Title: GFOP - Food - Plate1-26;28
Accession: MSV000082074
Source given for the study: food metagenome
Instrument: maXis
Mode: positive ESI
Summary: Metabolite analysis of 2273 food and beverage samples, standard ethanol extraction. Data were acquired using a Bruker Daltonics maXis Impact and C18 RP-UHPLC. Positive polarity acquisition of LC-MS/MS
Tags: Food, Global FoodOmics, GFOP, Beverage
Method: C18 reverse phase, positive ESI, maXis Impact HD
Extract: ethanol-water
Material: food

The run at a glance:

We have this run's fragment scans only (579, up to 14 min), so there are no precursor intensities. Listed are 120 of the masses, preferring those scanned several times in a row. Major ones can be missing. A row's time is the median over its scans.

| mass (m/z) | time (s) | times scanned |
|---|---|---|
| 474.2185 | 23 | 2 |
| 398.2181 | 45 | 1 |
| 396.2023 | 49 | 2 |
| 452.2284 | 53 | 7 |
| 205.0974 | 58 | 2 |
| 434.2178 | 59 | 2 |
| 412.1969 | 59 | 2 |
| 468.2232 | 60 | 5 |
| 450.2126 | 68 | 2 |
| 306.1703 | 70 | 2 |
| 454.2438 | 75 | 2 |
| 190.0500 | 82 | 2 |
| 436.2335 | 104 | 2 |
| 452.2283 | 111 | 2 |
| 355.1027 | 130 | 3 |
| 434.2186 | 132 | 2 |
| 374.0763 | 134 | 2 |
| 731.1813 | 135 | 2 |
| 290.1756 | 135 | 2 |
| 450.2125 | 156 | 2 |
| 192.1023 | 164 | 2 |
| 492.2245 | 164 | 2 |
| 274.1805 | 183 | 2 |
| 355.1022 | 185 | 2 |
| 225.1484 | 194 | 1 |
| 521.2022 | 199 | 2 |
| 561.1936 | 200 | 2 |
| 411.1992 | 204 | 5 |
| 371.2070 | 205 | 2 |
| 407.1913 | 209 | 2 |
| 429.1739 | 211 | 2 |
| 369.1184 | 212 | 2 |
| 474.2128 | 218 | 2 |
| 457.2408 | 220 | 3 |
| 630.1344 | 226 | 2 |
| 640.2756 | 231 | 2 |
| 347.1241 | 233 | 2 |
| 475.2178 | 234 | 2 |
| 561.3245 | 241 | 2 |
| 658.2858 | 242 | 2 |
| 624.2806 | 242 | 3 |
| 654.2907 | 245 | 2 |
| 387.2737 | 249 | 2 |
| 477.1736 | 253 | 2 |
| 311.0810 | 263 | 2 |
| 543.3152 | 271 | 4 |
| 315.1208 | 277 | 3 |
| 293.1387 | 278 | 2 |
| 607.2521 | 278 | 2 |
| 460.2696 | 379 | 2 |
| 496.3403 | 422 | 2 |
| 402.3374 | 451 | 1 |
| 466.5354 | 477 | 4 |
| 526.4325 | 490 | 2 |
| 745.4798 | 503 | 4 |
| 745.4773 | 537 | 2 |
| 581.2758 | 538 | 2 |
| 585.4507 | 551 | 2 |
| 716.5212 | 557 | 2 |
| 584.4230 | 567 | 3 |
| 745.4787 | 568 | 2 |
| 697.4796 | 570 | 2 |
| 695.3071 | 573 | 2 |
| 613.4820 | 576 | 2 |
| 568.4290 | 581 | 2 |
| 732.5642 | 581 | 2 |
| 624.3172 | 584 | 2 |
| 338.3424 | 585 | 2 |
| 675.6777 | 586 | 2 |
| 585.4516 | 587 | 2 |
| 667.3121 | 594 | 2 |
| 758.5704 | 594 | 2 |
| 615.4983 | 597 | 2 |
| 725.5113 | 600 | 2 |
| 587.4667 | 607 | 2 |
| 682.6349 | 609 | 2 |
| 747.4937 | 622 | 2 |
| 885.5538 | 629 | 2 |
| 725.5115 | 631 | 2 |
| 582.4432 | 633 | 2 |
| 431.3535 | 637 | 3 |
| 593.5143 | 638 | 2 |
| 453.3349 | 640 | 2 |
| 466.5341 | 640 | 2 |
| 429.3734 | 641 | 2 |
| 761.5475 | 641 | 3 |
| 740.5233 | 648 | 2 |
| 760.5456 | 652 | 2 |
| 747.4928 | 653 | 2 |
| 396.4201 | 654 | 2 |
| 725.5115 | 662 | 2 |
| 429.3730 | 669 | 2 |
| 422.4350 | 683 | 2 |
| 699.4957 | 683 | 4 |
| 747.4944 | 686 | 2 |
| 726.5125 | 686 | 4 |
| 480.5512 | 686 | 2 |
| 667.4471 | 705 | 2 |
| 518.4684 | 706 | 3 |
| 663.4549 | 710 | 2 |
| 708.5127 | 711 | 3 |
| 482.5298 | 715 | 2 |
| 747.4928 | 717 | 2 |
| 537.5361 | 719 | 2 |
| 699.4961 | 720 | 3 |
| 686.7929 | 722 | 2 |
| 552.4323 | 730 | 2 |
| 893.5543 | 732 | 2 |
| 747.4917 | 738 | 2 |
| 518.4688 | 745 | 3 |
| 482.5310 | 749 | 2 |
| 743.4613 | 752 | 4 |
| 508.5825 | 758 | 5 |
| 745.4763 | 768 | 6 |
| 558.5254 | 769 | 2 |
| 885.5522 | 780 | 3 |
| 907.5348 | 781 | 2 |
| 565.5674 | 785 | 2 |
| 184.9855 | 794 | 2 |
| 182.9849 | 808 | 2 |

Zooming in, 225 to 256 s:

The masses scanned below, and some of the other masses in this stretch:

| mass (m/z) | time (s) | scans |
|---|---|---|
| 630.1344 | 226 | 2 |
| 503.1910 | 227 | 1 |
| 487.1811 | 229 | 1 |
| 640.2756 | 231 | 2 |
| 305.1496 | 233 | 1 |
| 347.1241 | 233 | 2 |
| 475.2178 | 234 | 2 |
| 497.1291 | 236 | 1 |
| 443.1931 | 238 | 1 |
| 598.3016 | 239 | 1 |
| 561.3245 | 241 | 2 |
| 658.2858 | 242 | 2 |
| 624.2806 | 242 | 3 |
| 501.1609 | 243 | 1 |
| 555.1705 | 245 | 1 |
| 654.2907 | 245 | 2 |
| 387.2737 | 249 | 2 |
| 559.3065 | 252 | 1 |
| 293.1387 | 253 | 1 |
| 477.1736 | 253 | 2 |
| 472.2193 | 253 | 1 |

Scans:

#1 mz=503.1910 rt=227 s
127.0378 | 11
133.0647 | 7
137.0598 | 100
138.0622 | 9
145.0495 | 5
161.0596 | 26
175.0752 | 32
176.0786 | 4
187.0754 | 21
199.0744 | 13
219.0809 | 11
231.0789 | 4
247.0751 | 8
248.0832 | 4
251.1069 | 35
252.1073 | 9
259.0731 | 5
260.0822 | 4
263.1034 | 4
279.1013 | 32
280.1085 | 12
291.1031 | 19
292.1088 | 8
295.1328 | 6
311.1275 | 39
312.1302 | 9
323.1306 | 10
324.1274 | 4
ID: [M+H-H2O]+ of Dehydrodiconiferyl alcohol 4-O-beta-D-glucopyranoside (C26H32O11); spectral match. C(=Cc1cc(OC)c2c(c1)C(CO)C(c1ccc(OC3OC(CO)C(O)C(O)C3O)c(OC)c1)O2)CO Stereochemistry is not determined. (Phenylpropanoids and polyketides / 2-arylbenzofuran flavonoids)

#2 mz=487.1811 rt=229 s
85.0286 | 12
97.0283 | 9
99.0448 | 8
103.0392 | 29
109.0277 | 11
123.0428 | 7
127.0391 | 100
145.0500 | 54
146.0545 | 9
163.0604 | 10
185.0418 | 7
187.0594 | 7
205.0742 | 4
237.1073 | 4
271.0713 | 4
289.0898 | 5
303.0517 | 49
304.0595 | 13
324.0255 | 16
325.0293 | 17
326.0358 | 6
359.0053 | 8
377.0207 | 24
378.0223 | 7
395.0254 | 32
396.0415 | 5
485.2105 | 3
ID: Composition C22H31O12+; not identified further. Confidence 0.91.

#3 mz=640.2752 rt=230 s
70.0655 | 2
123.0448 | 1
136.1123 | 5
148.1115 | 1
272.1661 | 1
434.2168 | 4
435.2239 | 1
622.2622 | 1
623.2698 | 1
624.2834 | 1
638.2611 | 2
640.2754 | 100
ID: Neutral losses: H2O to 622.2622. Fragments with one fitting formula: 148.1115 C10H14N+, 136.1123 C9H14N+, 123.0448 C7H7O2+, 70.0655 C4H8N+. No confident formula. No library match.

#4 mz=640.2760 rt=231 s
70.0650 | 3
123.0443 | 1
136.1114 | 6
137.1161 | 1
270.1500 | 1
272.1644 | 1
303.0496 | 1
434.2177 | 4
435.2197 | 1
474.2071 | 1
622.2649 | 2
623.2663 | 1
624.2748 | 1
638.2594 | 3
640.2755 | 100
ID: Neutral losses: H2O to 622.2649. Fragments with one fitting formula: 136.1114 C9H14N+, 123.0443 C7H7O2+, 70.0650 C4H8N+. Formula candidates: C34H42NO11+ 0.80; C32H43NNaO11+ 0.08. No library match.

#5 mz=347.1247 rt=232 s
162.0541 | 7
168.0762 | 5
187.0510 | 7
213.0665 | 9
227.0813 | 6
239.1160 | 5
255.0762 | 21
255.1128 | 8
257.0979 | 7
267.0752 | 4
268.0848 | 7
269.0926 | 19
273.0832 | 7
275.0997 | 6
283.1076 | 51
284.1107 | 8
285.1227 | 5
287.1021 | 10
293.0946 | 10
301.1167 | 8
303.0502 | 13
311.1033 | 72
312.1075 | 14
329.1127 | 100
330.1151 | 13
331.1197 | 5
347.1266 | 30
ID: Likely formula C17H18N2O6 ([M+H]+, ion C17H19N2O6+). Confidence 0.87.
Possible structures for C17H18N2O6 [M+H]+ (probability): O=Cc1cc(CCC(=O)O)c(Cc2[nH]c(C=O)cc2CCC(=O)O)[nH]1 (0.20) | none of these (0.80)

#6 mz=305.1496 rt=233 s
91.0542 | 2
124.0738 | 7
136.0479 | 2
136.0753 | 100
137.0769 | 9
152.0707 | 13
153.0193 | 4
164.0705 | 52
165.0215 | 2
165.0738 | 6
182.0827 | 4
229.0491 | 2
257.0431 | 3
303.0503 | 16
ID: Composition C16H21N2O4+; not identified further. Confidence 0.98.

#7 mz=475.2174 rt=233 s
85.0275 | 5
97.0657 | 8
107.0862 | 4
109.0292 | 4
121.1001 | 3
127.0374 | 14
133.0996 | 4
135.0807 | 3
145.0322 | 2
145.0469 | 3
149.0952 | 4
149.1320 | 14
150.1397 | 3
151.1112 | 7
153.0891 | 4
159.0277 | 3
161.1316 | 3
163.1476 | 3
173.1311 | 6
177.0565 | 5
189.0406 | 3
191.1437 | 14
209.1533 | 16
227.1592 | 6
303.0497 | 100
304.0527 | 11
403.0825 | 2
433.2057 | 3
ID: Ion formula probably C22H35O11+. A better scan would help confirm this. Some main peaks are unassigned, so the spectrum may be mixed.

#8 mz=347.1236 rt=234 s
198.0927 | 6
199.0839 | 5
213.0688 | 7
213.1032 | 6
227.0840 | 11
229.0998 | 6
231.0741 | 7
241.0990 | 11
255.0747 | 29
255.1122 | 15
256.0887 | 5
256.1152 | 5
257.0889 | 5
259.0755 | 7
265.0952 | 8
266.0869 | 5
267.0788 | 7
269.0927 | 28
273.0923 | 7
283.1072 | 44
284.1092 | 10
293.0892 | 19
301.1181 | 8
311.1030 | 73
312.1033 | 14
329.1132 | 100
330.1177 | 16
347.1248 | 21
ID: Neutral losses: H2O to 329.1132, 2 H2O to 311.1030, CH2O2 + H2O to 283.1072. Likely formula C17H18N2O6 ([M+H]+, ion C17H19N2O6+). Confidence 0.86.
Possible structures for C17H18N2O6 [M+H]+ (probability): O=Cc1cc(CCC(=O)O)c(Cc2[nH]c(C=O)cc2CCC(=O)O)[nH]1 (0.20) | none of these (0.80)

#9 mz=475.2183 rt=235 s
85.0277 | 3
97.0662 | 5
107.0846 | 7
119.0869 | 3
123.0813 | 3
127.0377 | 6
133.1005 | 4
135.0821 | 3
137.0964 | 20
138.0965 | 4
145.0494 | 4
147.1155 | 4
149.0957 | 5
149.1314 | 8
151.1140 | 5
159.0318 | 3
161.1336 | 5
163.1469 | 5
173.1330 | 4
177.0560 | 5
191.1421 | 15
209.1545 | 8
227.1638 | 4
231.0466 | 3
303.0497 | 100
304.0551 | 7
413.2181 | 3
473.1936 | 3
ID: Ion formula probably C22H35O11+. A better scan would help confirm this. Some main peaks are unassigned, so the spectrum may be mixed.

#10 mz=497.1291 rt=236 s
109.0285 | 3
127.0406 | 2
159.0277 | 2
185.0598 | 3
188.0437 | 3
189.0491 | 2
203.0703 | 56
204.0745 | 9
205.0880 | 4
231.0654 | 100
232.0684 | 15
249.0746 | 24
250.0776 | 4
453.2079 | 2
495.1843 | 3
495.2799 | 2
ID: Composition C22H25O13+; not identified further. Confidence 0.96.

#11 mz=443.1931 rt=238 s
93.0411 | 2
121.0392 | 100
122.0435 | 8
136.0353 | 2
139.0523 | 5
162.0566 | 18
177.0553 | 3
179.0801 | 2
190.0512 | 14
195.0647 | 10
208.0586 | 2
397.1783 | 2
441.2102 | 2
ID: No confident formula. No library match.

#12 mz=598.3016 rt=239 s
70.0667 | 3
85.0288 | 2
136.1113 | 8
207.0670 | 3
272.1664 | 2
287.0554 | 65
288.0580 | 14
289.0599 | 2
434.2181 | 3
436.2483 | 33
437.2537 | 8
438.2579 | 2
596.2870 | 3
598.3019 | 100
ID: Neutral losses: C6H10O5 to 436.2483. Fragments with one fitting formula: 136.1113 C9H14N+. Formula candidates: C28H49NNaO9S+ 0.14. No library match.

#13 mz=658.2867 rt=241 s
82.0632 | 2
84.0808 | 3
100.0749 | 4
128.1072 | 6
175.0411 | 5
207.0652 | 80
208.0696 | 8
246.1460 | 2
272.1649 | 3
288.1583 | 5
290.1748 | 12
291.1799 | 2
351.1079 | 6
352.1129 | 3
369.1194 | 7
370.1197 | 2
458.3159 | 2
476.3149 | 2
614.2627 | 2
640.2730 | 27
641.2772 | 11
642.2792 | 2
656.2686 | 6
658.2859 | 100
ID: Neutral losses: H2O to 640.2730. Fragments with one fitting formula: 128.1072 C7H14NO+. No confident formula. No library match.

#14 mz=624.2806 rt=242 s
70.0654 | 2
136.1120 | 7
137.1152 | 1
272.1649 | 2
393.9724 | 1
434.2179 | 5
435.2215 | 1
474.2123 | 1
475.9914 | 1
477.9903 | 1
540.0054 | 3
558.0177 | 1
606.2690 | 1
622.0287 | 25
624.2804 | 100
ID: Fragments with one fitting formula: 136.1120 C9H14N+, 70.0654 C4H8N+. No confident formula. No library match.

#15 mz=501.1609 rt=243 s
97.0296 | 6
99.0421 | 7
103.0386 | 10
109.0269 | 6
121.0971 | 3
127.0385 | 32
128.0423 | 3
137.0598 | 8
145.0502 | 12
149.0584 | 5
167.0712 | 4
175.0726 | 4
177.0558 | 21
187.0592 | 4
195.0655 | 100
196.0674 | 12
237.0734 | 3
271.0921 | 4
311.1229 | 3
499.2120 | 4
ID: Neutral losses: C12H20O10 to 177.0558. Likely formula C22H30O14 ([M+H-H2O]+, ion C22H29O13+). Confidence 0.81. Likely class: Cinnamic acids and derivatives. A better scan would help confirm this.
Possible structures for C22H30O14 [M+H-H2O]+ (probability): Sibiricose A5, COc1cc(C=CC(=O)OC2C(O)C(CO)OC2(CO)OC2OC(CO)C(O)C(O)C2O)ccc1O (0.08) | Arillatose B, COc1cc(C=CC(=O)OCC2OC(OC3(CO)OC(CO)C(O)C3O)C(O)C(O)C2O)ccc1O (0.05) | none of these (0.87)

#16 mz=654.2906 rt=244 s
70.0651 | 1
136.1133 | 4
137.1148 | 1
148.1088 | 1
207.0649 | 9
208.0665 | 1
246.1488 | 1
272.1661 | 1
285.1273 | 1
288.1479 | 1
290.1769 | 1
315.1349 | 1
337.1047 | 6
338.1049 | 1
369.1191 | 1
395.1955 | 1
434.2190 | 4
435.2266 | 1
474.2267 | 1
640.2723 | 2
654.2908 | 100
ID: Neutral losses: C6H12O6 to 474.2267. Fragments with one fitting formula: 70.0651 C4H8N+. No confident formula. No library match.

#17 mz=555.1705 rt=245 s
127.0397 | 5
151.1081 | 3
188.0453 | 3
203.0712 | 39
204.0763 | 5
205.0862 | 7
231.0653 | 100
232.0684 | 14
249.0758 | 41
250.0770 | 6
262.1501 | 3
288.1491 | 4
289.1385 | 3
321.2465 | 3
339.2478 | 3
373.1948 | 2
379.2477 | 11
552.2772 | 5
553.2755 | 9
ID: Composition C25H31O14+; not identified further. Confidence 0.99.

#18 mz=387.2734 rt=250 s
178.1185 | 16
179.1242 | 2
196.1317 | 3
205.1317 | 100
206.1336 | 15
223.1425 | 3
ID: Composition C20H36N4NaO2+; not identified further. Confidence 0.98.

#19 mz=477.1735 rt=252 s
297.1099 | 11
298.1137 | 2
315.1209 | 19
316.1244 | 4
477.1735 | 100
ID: Likely formula C22H30O10 ([M+Na]+, ion C22H30NaO10+). Confidence 0.91.

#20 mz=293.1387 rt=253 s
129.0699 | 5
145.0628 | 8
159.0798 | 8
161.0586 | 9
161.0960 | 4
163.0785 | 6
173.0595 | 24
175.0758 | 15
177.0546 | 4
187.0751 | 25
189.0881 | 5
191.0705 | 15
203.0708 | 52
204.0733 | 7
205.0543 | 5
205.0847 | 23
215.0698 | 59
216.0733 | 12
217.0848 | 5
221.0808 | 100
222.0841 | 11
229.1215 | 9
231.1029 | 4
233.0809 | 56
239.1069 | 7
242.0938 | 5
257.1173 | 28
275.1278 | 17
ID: Composition C16H21O5+; not identified further. Confidence 1.00. Likely class: Benzopyrans.

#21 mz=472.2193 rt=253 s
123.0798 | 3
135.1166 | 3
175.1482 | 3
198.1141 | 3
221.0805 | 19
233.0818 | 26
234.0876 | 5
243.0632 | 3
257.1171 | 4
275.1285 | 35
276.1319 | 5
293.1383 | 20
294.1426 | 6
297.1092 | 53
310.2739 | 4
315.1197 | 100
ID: Appears at about the same time as scan 19, and together they fit one molecule, C22H30O10, as [M+Na]+ there and [M+NH4]+ here. So this ion is probably C22H34NO10+.

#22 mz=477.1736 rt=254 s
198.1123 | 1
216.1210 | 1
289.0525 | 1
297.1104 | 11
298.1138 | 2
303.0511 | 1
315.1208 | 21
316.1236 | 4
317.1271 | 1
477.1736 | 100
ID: Likely formula C22H30O10 ([M+Na]+, ion C22H30NaO10+). Confidence 0.91.

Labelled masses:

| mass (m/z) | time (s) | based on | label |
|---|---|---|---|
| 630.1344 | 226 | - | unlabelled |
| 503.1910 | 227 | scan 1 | putatively Dehydrodiconiferyl alcohol 4-O-beta-D-glucopyranoside or an isomer, C26H32O11 [M+H-H2O]+ |
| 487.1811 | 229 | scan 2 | C22H31O12+ |
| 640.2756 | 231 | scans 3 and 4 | unlabelled |
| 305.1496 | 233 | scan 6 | C16H21N2O4+ |
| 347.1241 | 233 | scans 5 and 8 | probably C17H18N2O6 [M+H]+ |
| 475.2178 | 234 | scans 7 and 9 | tentatively C22H35O11+ (the spectrum may be mixed) |
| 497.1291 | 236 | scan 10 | C22H25O13+ |
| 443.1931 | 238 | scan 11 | unlabelled |
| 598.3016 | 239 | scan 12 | unlabelled |
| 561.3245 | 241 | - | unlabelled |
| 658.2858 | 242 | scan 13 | unlabelled |
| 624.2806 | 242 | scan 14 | unlabelled |
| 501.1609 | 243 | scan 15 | probably C22H30O14 [M+H-H2O]+ |
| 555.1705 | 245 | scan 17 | C25H31O14+ |
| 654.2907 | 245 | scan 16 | unlabelled |
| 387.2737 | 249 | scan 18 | C20H36N4NaO2+ |
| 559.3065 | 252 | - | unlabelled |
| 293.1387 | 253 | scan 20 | C16H21O5+ |
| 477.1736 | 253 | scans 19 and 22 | probably C22H30O10 [M+Na]+ |
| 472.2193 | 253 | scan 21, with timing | probably [M+NH4]+ of the molecule that gives 477.1736 (C22H30O10) |

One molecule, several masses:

- At 253 s, 2 masses probably come from one molecule, C22H30O10: 477.1736 [M+Na]+ and 472.2193 [M+NH4]+.